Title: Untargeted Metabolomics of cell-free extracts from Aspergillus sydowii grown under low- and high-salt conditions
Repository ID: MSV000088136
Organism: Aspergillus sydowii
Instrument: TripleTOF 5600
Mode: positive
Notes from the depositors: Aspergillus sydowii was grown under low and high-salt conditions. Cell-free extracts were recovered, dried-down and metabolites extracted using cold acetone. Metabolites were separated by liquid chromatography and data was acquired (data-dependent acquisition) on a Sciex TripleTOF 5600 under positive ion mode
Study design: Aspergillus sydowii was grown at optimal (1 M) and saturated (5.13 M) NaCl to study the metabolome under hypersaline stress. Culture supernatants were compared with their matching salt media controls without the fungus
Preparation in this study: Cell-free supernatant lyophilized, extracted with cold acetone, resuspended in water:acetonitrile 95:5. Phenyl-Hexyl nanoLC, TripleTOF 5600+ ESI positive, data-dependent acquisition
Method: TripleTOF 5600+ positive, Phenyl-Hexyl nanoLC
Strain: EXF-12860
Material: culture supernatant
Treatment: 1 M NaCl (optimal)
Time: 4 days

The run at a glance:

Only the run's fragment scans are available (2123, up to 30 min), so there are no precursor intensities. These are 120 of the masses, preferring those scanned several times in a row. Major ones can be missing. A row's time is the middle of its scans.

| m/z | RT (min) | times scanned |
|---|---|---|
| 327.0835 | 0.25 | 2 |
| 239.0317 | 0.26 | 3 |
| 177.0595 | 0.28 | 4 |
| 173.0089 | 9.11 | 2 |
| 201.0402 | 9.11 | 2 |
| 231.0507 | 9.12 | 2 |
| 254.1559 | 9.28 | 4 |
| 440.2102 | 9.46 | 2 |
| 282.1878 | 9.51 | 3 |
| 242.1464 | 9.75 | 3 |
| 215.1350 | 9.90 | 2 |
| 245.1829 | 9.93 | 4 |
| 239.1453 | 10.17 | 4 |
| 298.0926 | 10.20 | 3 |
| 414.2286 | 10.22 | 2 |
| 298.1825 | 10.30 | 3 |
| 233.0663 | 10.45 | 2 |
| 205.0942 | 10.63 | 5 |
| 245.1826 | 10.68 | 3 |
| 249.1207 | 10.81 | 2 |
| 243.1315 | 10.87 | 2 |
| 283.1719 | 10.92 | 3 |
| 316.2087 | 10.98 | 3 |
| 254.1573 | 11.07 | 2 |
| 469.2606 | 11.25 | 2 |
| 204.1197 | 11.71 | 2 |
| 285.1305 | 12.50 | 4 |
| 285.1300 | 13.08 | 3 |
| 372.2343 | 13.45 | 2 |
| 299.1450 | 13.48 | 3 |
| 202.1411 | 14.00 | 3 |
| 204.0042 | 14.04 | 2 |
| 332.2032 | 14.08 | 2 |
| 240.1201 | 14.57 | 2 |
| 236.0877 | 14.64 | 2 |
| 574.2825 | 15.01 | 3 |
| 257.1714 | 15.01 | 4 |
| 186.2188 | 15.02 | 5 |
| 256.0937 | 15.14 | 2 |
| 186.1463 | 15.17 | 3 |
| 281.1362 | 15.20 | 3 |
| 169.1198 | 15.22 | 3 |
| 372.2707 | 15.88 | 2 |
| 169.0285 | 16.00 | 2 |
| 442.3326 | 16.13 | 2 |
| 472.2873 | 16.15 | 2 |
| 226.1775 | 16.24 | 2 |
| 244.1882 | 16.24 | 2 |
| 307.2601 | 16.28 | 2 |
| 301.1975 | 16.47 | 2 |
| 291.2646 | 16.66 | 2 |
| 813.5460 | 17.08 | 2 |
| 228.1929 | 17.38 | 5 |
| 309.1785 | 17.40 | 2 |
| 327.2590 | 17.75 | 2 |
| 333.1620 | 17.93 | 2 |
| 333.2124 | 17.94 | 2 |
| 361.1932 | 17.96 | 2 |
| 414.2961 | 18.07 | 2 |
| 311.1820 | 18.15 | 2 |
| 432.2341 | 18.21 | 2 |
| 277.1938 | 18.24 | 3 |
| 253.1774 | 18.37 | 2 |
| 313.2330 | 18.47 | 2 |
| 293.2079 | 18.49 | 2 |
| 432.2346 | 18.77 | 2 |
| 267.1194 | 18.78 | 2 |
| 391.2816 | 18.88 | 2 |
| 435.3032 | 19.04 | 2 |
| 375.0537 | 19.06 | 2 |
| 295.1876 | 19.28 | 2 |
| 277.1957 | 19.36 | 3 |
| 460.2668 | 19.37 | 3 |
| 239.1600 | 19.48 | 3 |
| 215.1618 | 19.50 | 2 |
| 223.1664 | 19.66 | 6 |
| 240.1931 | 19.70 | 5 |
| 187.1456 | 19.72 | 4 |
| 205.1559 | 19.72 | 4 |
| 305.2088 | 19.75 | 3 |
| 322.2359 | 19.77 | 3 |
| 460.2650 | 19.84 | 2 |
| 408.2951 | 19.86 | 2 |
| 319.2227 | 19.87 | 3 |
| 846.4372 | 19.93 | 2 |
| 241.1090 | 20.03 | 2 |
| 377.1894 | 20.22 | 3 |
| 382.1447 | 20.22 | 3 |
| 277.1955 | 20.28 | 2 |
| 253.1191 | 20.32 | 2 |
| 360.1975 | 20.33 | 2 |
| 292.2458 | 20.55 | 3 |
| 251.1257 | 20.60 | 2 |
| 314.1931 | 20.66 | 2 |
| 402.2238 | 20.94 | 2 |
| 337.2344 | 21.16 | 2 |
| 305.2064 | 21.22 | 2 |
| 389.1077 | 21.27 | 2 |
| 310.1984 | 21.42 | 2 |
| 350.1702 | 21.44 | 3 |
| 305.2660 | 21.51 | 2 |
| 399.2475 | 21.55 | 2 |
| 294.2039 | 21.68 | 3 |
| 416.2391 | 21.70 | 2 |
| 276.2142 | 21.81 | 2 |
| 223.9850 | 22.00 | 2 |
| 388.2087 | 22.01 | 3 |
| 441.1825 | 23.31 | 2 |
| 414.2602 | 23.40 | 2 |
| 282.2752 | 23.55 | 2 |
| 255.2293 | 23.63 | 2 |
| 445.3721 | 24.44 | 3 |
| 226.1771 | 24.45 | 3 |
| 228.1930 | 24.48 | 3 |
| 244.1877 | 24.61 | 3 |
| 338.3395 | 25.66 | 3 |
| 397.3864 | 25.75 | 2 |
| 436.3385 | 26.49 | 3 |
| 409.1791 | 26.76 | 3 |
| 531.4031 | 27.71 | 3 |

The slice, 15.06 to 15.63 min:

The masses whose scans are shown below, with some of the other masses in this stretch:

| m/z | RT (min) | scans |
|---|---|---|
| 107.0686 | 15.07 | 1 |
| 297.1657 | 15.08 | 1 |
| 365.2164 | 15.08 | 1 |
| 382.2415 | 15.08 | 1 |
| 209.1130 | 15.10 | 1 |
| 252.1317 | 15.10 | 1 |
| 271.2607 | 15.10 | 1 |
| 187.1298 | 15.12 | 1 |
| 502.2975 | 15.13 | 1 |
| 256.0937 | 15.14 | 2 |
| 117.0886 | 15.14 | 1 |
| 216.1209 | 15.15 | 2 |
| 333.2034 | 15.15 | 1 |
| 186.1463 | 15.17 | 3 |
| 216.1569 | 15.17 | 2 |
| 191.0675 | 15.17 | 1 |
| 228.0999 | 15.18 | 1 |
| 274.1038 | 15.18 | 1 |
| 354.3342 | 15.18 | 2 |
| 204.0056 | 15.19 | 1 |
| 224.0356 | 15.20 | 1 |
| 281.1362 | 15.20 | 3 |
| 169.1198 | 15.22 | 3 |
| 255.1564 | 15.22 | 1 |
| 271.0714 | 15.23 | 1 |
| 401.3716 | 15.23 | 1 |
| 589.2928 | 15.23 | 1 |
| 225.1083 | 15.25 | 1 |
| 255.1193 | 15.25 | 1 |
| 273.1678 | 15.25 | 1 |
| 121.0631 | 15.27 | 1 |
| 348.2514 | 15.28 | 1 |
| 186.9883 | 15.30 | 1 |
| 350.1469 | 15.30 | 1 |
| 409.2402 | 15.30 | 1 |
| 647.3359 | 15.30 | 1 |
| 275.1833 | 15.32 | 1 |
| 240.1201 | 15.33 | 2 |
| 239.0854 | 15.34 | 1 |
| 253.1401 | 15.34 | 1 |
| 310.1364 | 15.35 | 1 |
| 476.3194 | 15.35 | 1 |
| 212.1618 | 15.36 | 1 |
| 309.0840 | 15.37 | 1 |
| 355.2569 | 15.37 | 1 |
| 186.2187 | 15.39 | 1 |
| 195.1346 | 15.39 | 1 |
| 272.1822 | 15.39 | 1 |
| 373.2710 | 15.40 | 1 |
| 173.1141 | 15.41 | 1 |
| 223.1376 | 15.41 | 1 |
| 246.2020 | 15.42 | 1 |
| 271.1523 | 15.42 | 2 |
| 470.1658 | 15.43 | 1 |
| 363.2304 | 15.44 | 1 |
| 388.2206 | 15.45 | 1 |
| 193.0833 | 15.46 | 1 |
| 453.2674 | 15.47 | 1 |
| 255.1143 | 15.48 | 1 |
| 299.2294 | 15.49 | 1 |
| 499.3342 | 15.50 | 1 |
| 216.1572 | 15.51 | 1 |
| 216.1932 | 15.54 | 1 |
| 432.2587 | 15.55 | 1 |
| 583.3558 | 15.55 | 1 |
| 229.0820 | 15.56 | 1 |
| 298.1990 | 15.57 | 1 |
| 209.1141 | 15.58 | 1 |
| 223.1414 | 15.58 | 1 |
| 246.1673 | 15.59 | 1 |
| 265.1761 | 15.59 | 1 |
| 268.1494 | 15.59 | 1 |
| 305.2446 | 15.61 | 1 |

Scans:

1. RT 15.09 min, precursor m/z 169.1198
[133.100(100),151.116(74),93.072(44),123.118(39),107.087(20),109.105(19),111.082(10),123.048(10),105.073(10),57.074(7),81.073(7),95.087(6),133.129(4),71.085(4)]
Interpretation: Mass differences fit 2 H2O to 133.100.

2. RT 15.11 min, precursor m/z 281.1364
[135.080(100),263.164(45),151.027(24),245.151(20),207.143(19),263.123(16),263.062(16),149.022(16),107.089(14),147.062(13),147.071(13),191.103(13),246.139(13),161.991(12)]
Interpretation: Tentative composition C15H21O5+. A better scan would help confirm this.

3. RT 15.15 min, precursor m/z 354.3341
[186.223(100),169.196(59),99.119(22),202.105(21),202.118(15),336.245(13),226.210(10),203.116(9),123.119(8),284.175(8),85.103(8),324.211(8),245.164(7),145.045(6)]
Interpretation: Tentative composition C22H44NO2+.
Structure candidates for C22H43NO2 [M+H]+, most likely first:
- N-dodecyl-10-oxodecanamide, CCCCCCCCCCCCNC(=O)CCCCCCCCC=O (0.10)
- other (0.90)
Peaks:
- m/z 99.119 C7H15+
- m/z 123.119 C9H15+
- m/z 169.196 C12H25+
- m/z 186.223 C12H28N+

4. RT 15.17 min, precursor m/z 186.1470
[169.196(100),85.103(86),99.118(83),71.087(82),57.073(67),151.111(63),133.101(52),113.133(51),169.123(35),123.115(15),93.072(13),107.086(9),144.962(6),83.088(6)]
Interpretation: The ion is C10H20NO2+.
Peaks:
- m/z 71.087 C5H11+
- m/z 85.103 C6H13+
- m/z 93.072 C7H9+
- m/z 99.118 C7H15+ loss of C3H5NO2
- m/z 107.086 C8H11+
- m/z 113.133 C8H17+ loss of C2H3NO2
- m/z 123.115 C9H15+ loss of CH5NO2
- m/z 133.101 C10H13+ loss of 2 H2O + NH3
- m/z 151.111 C10H15O+ loss of H2O + NH3
- m/z 169.123 C10H17O2+ loss of NH3

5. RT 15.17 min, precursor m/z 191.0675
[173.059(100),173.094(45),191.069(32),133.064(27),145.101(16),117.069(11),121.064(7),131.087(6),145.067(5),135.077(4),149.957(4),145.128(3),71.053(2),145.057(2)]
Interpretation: The ion is C11H11O3+.
Peaks:
- m/z 117.069 C9H9+ loss of C2H2O3
- m/z 121.064 C8H9O+ loss of C3H2O2
- m/z 133.064 C9H9O+ loss of C2H2O2
- m/z 145.067 C10H9O+ loss of CH2O2
- m/z 173.059 C11H9O2+ loss of H2O
- m/z 191.069 C11H11O3+ precursor

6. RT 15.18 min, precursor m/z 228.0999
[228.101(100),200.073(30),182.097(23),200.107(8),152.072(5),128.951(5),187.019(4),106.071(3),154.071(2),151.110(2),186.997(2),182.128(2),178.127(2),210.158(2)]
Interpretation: Likely formula C14H13NO2 ([M+H]+, ion C14H14NO2+). A better scan would help confirm this.
Peaks:
- m/z 152.072 C8H10NO2+ loss of C6H4
- m/z 182.097 C13H12N+ loss of CH2O2
- m/z 200.073 C12H10NO2+ loss of C2H4
- m/z 200.107 C13H14NO+ loss of CO
- m/z 228.101 C14H14NO2+ precursor

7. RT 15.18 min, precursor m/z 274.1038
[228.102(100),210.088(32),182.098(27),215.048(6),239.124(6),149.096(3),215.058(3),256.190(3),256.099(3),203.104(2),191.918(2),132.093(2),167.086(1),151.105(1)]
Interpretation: Tentative composition C15H16NO4+. A better scan would help confirm this.
Peaks:
- m/z 182.098 C13H12N+ loss of C2H4O4
- m/z 228.102 C14H14NO2+ loss of CH2O2

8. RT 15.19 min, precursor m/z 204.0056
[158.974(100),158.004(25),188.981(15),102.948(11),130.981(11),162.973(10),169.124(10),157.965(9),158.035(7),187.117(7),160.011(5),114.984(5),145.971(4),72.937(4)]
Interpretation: Likely inorganic or metal-containing ion.

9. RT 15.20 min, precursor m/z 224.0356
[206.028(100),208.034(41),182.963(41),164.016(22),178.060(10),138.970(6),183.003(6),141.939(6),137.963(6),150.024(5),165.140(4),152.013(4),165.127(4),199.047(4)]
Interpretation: Likely formula C10H9NO3S ([M+H]+, ion C10H10NO3S+).
Structure candidates for C10H9NO3S [M+H]+, most likely first:
- O=C(O)CCn1c(=O)sc2ccccc21 (0.45)
- 2-(3-oxo-4H-1,4-benzothiazin-2-yl)acetic acid, O=C(O)CC1Sc2ccccc2NC1=O (0.17)
- 3-(2-Thioxo-benzooxazol-3-yl)-propionic acid, O=C(O)CCn1c(=S)oc2ccccc21 (0.05)
- 3-(3-oxo-2,1-benzothiazol-1-yl)propanoic acid, O=C(O)CCn1sc(=O)c2ccccc21 (0.03)
- other (0.30)
Peaks:
- m/z 164.016 C8H6NOS+ loss of C2H4O2
- m/z 206.028 C10H8NO2S+ loss of H2O

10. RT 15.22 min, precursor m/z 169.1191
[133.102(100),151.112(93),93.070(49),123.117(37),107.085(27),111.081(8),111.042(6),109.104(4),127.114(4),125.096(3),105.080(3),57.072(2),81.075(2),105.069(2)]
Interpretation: Likely formula C10H16O2 ([M+H]+, ion C10H17O2+).
Peaks:
- m/z 93.070 C7H9+ loss of C3H8O2
- m/z 107.085 C8H11+ loss of C2H6O2
- m/z 111.081 C7H11O+ loss of C3H6O
- m/z 123.117 C9H15+ loss of CH2O2
- m/z 133.102 C10H13+ loss of 2 H2O
- m/z 151.112 C10H15O+ loss of H2O

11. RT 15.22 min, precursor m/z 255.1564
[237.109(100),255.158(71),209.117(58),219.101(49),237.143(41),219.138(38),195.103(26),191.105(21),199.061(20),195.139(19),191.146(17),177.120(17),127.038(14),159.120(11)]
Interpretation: The ion is C14H23O4+. A better scan would help confirm this.

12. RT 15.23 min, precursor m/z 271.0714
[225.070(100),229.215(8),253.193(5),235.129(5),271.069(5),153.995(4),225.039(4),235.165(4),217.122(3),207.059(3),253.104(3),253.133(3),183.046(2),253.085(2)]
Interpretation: Formula candidates: C12H16O5P+, score 0.27; C11H15N2O4S+, score 0.21.

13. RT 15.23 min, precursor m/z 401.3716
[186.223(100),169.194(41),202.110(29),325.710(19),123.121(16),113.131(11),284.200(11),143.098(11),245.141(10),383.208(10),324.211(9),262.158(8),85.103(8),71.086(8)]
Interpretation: Fragments with one fitting formula: 169.194 C12H25+, 113.131 C8H17+, 85.103 C6H13+, 71.086 C5H11+. Formula candidates: C23H49N2O3+, score 0.25.

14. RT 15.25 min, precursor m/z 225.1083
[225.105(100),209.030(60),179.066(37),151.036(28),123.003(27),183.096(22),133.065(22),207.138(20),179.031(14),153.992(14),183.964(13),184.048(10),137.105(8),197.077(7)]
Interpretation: Mass differences fit C2H4 to 197.077, C2H6O to 179.066.

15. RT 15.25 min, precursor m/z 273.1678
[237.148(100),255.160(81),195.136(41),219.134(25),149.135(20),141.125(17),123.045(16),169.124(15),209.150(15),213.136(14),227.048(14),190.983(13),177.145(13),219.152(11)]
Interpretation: Mass differences fit 2 H2O to 237.148, CH2O2 + H2O to 209.150, C5H8O4 to 141.125. Formula candidates: C14H25O5+, score 0.90. The first would be C14H24O5 as [M+H]+. Assuming C14H25O5+: fragment formulas: 255.160 C14H23O4+, 237.148 C14H21O3+, 195.136 C12H19O2+, 169.124 C10H17O2+, 123.045 C7H7O2+.

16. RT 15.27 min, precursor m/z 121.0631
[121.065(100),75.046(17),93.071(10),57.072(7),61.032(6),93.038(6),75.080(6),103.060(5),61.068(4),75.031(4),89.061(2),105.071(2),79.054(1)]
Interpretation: Unknown.

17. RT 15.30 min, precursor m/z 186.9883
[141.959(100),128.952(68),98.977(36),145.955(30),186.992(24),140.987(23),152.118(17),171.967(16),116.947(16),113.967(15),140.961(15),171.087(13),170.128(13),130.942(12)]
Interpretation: Likely inorganic or metal-containing ion.

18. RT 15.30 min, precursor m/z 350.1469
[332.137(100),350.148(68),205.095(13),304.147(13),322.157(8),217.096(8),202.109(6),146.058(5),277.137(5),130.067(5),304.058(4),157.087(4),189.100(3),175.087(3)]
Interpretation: Likely formula C20H19N3O3 ([M+H]+, ion C20H20N3O3+).
Structure candidates for C20H19N3O3 [M+H]+, most likely first:
- O=C1NC(Cc2ccccc2)C(=O)N2C1CC1(O)c3ccccc3NC21 (0.48)
- O=C1NC(Cc2cn(O)c3ccccc23)C(=O)NC1Cc1ccccc1 (0.05)
- other (0.47)
Peaks:
- m/z 130.067 C9H8N+
- m/z 146.058 C4H8N3O3+
- m/z 205.095 C11H13N2O2+
- m/z 217.096 C12H13N2O2+
- m/z 277.137 C18H17N2O+ loss of C2H3NO2
- m/z 304.147 C19H18N3O+ loss of CH2O2
- m/z 322.157 C19H20N3O2+ loss of CO
- m/z 332.137 C20H18N3O2+ loss of H2O
- m/z 350.148 C20H20N3O3+ precursor

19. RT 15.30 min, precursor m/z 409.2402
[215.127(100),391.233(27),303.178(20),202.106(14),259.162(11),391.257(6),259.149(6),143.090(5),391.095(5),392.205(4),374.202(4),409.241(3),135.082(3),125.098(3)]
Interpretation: Likely formula C19H36O9 ([M+H]+, ion C19H37O9+).
Structure candidates for C19H36O9 [M+H]+, most likely first:
- O=C(O)CCCCCCCC(=O)OCCOCCOCCOCCOCCO (in silico) (0.20)
- other (0.80)
Peaks:
- m/z 215.127 C11H19O4+
- m/z 303.178 C15H27O6+
- m/z 391.233 C19H35O8+ loss of H2O
- m/z 409.241 C19H37O9+ precursor

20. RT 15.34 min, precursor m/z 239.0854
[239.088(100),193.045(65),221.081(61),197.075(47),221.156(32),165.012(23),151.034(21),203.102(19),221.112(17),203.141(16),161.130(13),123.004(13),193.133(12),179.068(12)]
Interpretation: Mass differences fit C2H2O to 197.075, C2H6O to 193.045.

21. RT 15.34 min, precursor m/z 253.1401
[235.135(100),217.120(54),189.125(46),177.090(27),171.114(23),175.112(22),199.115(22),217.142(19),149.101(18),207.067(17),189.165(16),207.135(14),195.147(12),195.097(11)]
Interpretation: Mass differences fit 2 H2O to 217.120, CH2O2 to 207.135, CH2O2 + H2O to 189.125.

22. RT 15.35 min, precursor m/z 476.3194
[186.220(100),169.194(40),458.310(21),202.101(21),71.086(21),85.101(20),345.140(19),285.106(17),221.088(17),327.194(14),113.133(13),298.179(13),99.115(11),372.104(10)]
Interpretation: Mass differences fit H2O to 458.310. Formula candidates: C24H46NO8+, score 0.71; C28H46NO3S+, score 0.21. The first would be C24H45NO8 as [M+H]+. Assuming C24H46NO8+: peaks explained: 458.310 C24H44NO7+, 186.220 C12H28N+, 169.194 C12H25+, 113.133 C8H17+, 99.115 C7H15+, 85.101 C6H13+, 71.086 C5H11+.

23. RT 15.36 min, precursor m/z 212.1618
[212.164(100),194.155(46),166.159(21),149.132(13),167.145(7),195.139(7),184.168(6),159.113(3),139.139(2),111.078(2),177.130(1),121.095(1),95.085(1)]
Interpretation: The ion is C12H22NO2+.
Structure candidates for C12H21NO2 [M+H]+, most likely first:
- azacyclotridecane-2,13-dione, O=C1CCCCCCCCCCC(=O)N1 (0.45)
- 3-heptylpiperidine-2,6-dione, CCCCCCCC1CCC(=O)NC1=O (0.04)
- other (0.51)
Peaks:
- m/z 149.132 C11H17+ loss of CH5NO2
- m/z 166.159 C11H20N+ loss of CH2O2
- m/z 167.145 C11H19O+ loss of CH3NO
- m/z 194.155 C12H20NO+ loss of H2O
- m/z 195.139 C12H19O2+ loss of NH3
- m/z 212.164 C12H22NO2+ precursor

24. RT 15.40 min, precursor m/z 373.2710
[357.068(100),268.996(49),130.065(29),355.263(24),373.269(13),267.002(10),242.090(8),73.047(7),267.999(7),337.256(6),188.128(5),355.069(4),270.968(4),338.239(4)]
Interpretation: Tentative composition C24H37O3+. Some main peaks are unassigned, so the spectrum may be mixed.

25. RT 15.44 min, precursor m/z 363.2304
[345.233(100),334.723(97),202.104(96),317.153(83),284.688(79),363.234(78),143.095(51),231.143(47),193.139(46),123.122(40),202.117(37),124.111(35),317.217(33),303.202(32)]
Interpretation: Not annotated.

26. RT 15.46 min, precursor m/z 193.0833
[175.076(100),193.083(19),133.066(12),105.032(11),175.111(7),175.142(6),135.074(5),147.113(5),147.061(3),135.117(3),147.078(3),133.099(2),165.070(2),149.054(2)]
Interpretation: Likely formula C11H12O3 ([M+H]+, ion C11H13O3+). A better scan would help confirm this.
Peaks:
- m/z 105.032 C7H5O+ loss of C4H8O2
- m/z 133.066 C9H9O+ loss of C2H4O2
- m/z 175.076 C11H11O2+ loss of H2O

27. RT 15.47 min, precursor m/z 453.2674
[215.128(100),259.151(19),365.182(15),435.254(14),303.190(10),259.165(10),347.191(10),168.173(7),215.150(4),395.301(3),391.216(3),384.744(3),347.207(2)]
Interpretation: Likely formula C21H40O10 ([M+H]+, ion C21H41O10+).
Structure candidates for C21H40O10 [M+H]+, most likely first:
- O=C(CCCCCCCC(=O)OCCOCCOCCO)OCCOCCOCCO (in silico) (0.09)
- O=C(O)CCCCCCCC(=O)OCCOCCOCCOCCOCCOCCO (in silico) (0.04)
- other (0.87)
Peaks:
- m/z 215.128 C11H19O4+
- m/z 259.151 C13H23O5+
- m/z 365.182 C16H29O9+ loss of C5H12O
- m/z 435.254 C21H39O9+ loss of H2O

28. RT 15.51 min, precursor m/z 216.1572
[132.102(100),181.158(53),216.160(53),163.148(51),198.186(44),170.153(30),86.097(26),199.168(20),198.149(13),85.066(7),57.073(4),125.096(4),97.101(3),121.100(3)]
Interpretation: Likely formula C11H21NO3 ([M+H]+, ion C11H22NO3+).
Peaks:
- m/z 85.066 C5H9O+
- m/z 86.097 C5H12N+
- m/z 132.102 C6H14NO2+ loss of C5H8O
- m/z 170.153 C10H20NO+ loss of CH2O2
- m/z 198.149 C11H20NO2+ loss of H2O
- m/z 216.160 C11H22NO3+ precursor

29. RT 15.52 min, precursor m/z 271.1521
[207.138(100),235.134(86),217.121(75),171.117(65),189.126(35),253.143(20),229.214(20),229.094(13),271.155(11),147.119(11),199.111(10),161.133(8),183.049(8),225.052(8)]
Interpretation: Likely formula C14H22O5 ([M+H]+, ion C14H23O5+).
Peaks:
- m/z 161.133 C12H17+
- m/z 171.117 C13H15+
- m/z 189.126 C13H17O+
- m/z 199.111 C14H15O+
- m/z 207.138 C13H19O2+ loss of CH2O2 + H2O
- m/z 217.121 C14H17O2+ loss of 3 H2O
- m/z 235.134 C14H19O3+ loss of 2 H2O
- m/z 253.143 C14H21O4+ loss of H2O
- m/z 271.155 C14H23O5+ precursor

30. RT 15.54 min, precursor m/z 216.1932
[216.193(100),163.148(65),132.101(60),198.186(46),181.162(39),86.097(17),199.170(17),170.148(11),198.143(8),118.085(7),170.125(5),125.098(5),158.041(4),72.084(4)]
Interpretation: The ion is C12H26NO2+.
Peaks:
- m/z 86.097 C5H12N+
- m/z 118.085 C5H12NO2+ loss of C7H14
- m/z 132.101 C6H14NO2+ loss of C6H12
- m/z 163.148 C12H19+ loss of 2 H2O + NH3
- m/z 198.186 C12H24NO+ loss of H2O
- m/z 199.170 C12H23O2+ loss of NH3

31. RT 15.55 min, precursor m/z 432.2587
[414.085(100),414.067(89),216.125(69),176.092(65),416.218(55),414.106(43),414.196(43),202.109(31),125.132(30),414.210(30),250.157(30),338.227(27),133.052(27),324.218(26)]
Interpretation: Fragments with one fitting formula: 125.132 C9H17+.

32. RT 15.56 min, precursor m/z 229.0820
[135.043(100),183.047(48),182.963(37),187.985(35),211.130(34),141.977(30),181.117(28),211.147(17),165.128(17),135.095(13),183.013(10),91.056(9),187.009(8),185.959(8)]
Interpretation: Tentative composition C12H14NaO3+. Another ion of the same compound would help confirm this.

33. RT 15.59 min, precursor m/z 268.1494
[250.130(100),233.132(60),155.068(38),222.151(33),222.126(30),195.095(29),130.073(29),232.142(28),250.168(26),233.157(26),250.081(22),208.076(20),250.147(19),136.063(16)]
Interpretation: The ion is C12H23NNaO4+. Another ion of the same compound would help confirm this.

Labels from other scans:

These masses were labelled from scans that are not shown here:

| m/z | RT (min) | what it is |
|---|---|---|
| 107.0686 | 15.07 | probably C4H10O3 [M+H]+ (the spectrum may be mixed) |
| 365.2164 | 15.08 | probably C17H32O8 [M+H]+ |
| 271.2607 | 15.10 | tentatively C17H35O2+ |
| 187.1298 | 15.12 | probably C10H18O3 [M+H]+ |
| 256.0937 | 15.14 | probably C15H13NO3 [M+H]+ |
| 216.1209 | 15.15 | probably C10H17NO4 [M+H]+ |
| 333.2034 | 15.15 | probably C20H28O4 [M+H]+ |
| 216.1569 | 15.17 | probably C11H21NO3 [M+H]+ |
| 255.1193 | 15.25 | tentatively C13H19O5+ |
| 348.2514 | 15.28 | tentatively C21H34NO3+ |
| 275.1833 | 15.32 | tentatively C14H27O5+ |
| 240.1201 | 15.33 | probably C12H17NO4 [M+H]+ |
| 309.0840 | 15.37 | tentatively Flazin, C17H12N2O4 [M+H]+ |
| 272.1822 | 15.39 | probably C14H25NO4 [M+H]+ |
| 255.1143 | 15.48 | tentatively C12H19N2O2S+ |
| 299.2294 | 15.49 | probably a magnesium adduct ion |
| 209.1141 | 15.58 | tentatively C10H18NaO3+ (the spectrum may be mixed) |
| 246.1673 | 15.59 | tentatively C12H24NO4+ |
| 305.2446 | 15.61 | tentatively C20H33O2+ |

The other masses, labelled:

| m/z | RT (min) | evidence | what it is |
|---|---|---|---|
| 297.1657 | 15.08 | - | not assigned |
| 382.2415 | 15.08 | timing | probably [M+NH4]+ of the molecule that gives 365.2164 (C17H32O8) |
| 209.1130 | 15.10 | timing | probably [M+Na]+ of the molecule that gives 187.1298 (C10H18O3) |
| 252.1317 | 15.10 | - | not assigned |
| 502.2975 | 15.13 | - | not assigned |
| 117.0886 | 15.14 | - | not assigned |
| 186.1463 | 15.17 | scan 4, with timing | probably [M+NH4]+ of the molecule that gives 169.1198 (C10H16O2) |
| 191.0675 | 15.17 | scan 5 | C11H11O3+ |
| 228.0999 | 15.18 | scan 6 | probably C14H13NO2 [M+H]+ |
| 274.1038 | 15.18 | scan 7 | tentatively C15H16NO4+ |
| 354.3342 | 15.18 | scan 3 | tentatively C22H44NO2+ |
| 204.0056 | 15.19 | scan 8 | probably an inorganic or metal-containing ion |
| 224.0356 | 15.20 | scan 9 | probably C10H9NO3S [M+H]+ |
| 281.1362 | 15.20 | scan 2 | tentatively C15H21O5+ |
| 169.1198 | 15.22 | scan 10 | probably C10H16O2 [M+H]+ |
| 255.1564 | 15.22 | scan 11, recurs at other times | probably C14H23O4+ (perhaps background, or a peak's tail) |
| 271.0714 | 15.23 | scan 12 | not assigned |
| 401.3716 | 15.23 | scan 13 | not assigned |
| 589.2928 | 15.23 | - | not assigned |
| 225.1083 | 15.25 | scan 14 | not assigned |
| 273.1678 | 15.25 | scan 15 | not assigned |
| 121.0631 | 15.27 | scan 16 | not assigned |
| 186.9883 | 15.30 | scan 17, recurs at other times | probably an inorganic or metal-containing ion (perhaps background, or a peak's tail) |
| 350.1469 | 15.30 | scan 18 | probably C20H19N3O3 [M+H]+ |
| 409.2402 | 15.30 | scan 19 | probably C19H36O9 [M+H]+ |
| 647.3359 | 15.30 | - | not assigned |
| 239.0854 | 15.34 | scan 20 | not assigned |
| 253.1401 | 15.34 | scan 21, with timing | probably [M+H-H2O]+ of the molecule that gives 271.1523 (C14H22O5) |
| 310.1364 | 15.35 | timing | probably [M+K]+ of the molecule that gives 272.1822 (C14H25NO4) |
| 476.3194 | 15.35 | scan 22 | not assigned |
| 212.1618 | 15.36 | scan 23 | C12H22NO2+ |
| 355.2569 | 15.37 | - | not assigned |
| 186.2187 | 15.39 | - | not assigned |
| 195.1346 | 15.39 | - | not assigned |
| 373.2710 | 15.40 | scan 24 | tentatively C24H37O3+ (the spectrum may be mixed) |
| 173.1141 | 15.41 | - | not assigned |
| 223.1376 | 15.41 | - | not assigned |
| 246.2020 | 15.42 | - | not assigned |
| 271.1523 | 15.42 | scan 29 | probably C14H22O5 [M+H]+ |
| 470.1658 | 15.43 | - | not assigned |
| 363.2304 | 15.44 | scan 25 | not assigned |
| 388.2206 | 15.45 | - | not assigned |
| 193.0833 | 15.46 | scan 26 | probably C11H12O3 [M+H]+ |
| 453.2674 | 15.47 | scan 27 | probably C21H40O10 [M+H]+ |
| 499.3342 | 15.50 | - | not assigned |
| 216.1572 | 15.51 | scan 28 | probably C11H21NO3 [M+H]+ |
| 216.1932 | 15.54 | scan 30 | C12H26NO2+ |
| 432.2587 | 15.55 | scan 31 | not assigned |
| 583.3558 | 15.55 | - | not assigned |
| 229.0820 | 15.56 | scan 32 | tentatively C12H14NaO3+ |
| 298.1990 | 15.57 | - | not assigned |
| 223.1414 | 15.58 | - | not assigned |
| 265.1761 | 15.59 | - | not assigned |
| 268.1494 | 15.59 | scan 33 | probably C12H23NNaO4+ |

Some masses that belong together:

- At 15.08 min, 2 masses probably come from one molecule, C17H32O8: 365.2164 [M+H]+ and 382.2415 [M+NH4]+.
- At 15.12 min, 2 masses probably come from one molecule, C10H18O3: 187.1298 [M+H]+ and 209.1130 [M+Na]+.
- At 15.22 min, 2 masses probably come from one molecule, C10H16O2: 169.1198 [M+H]+ and 186.1463 [M+NH4]+.
- At 15.39 min, 2 masses probably come from one molecule, C14H25NO4: 272.1822 [M+H]+ and 310.1364 [M+K]+.
- At 15.42 min, 2 masses probably come from one molecule, C14H22O5: 271.1523 [M+H]+ and 253.1401 [M+H-H2O]+.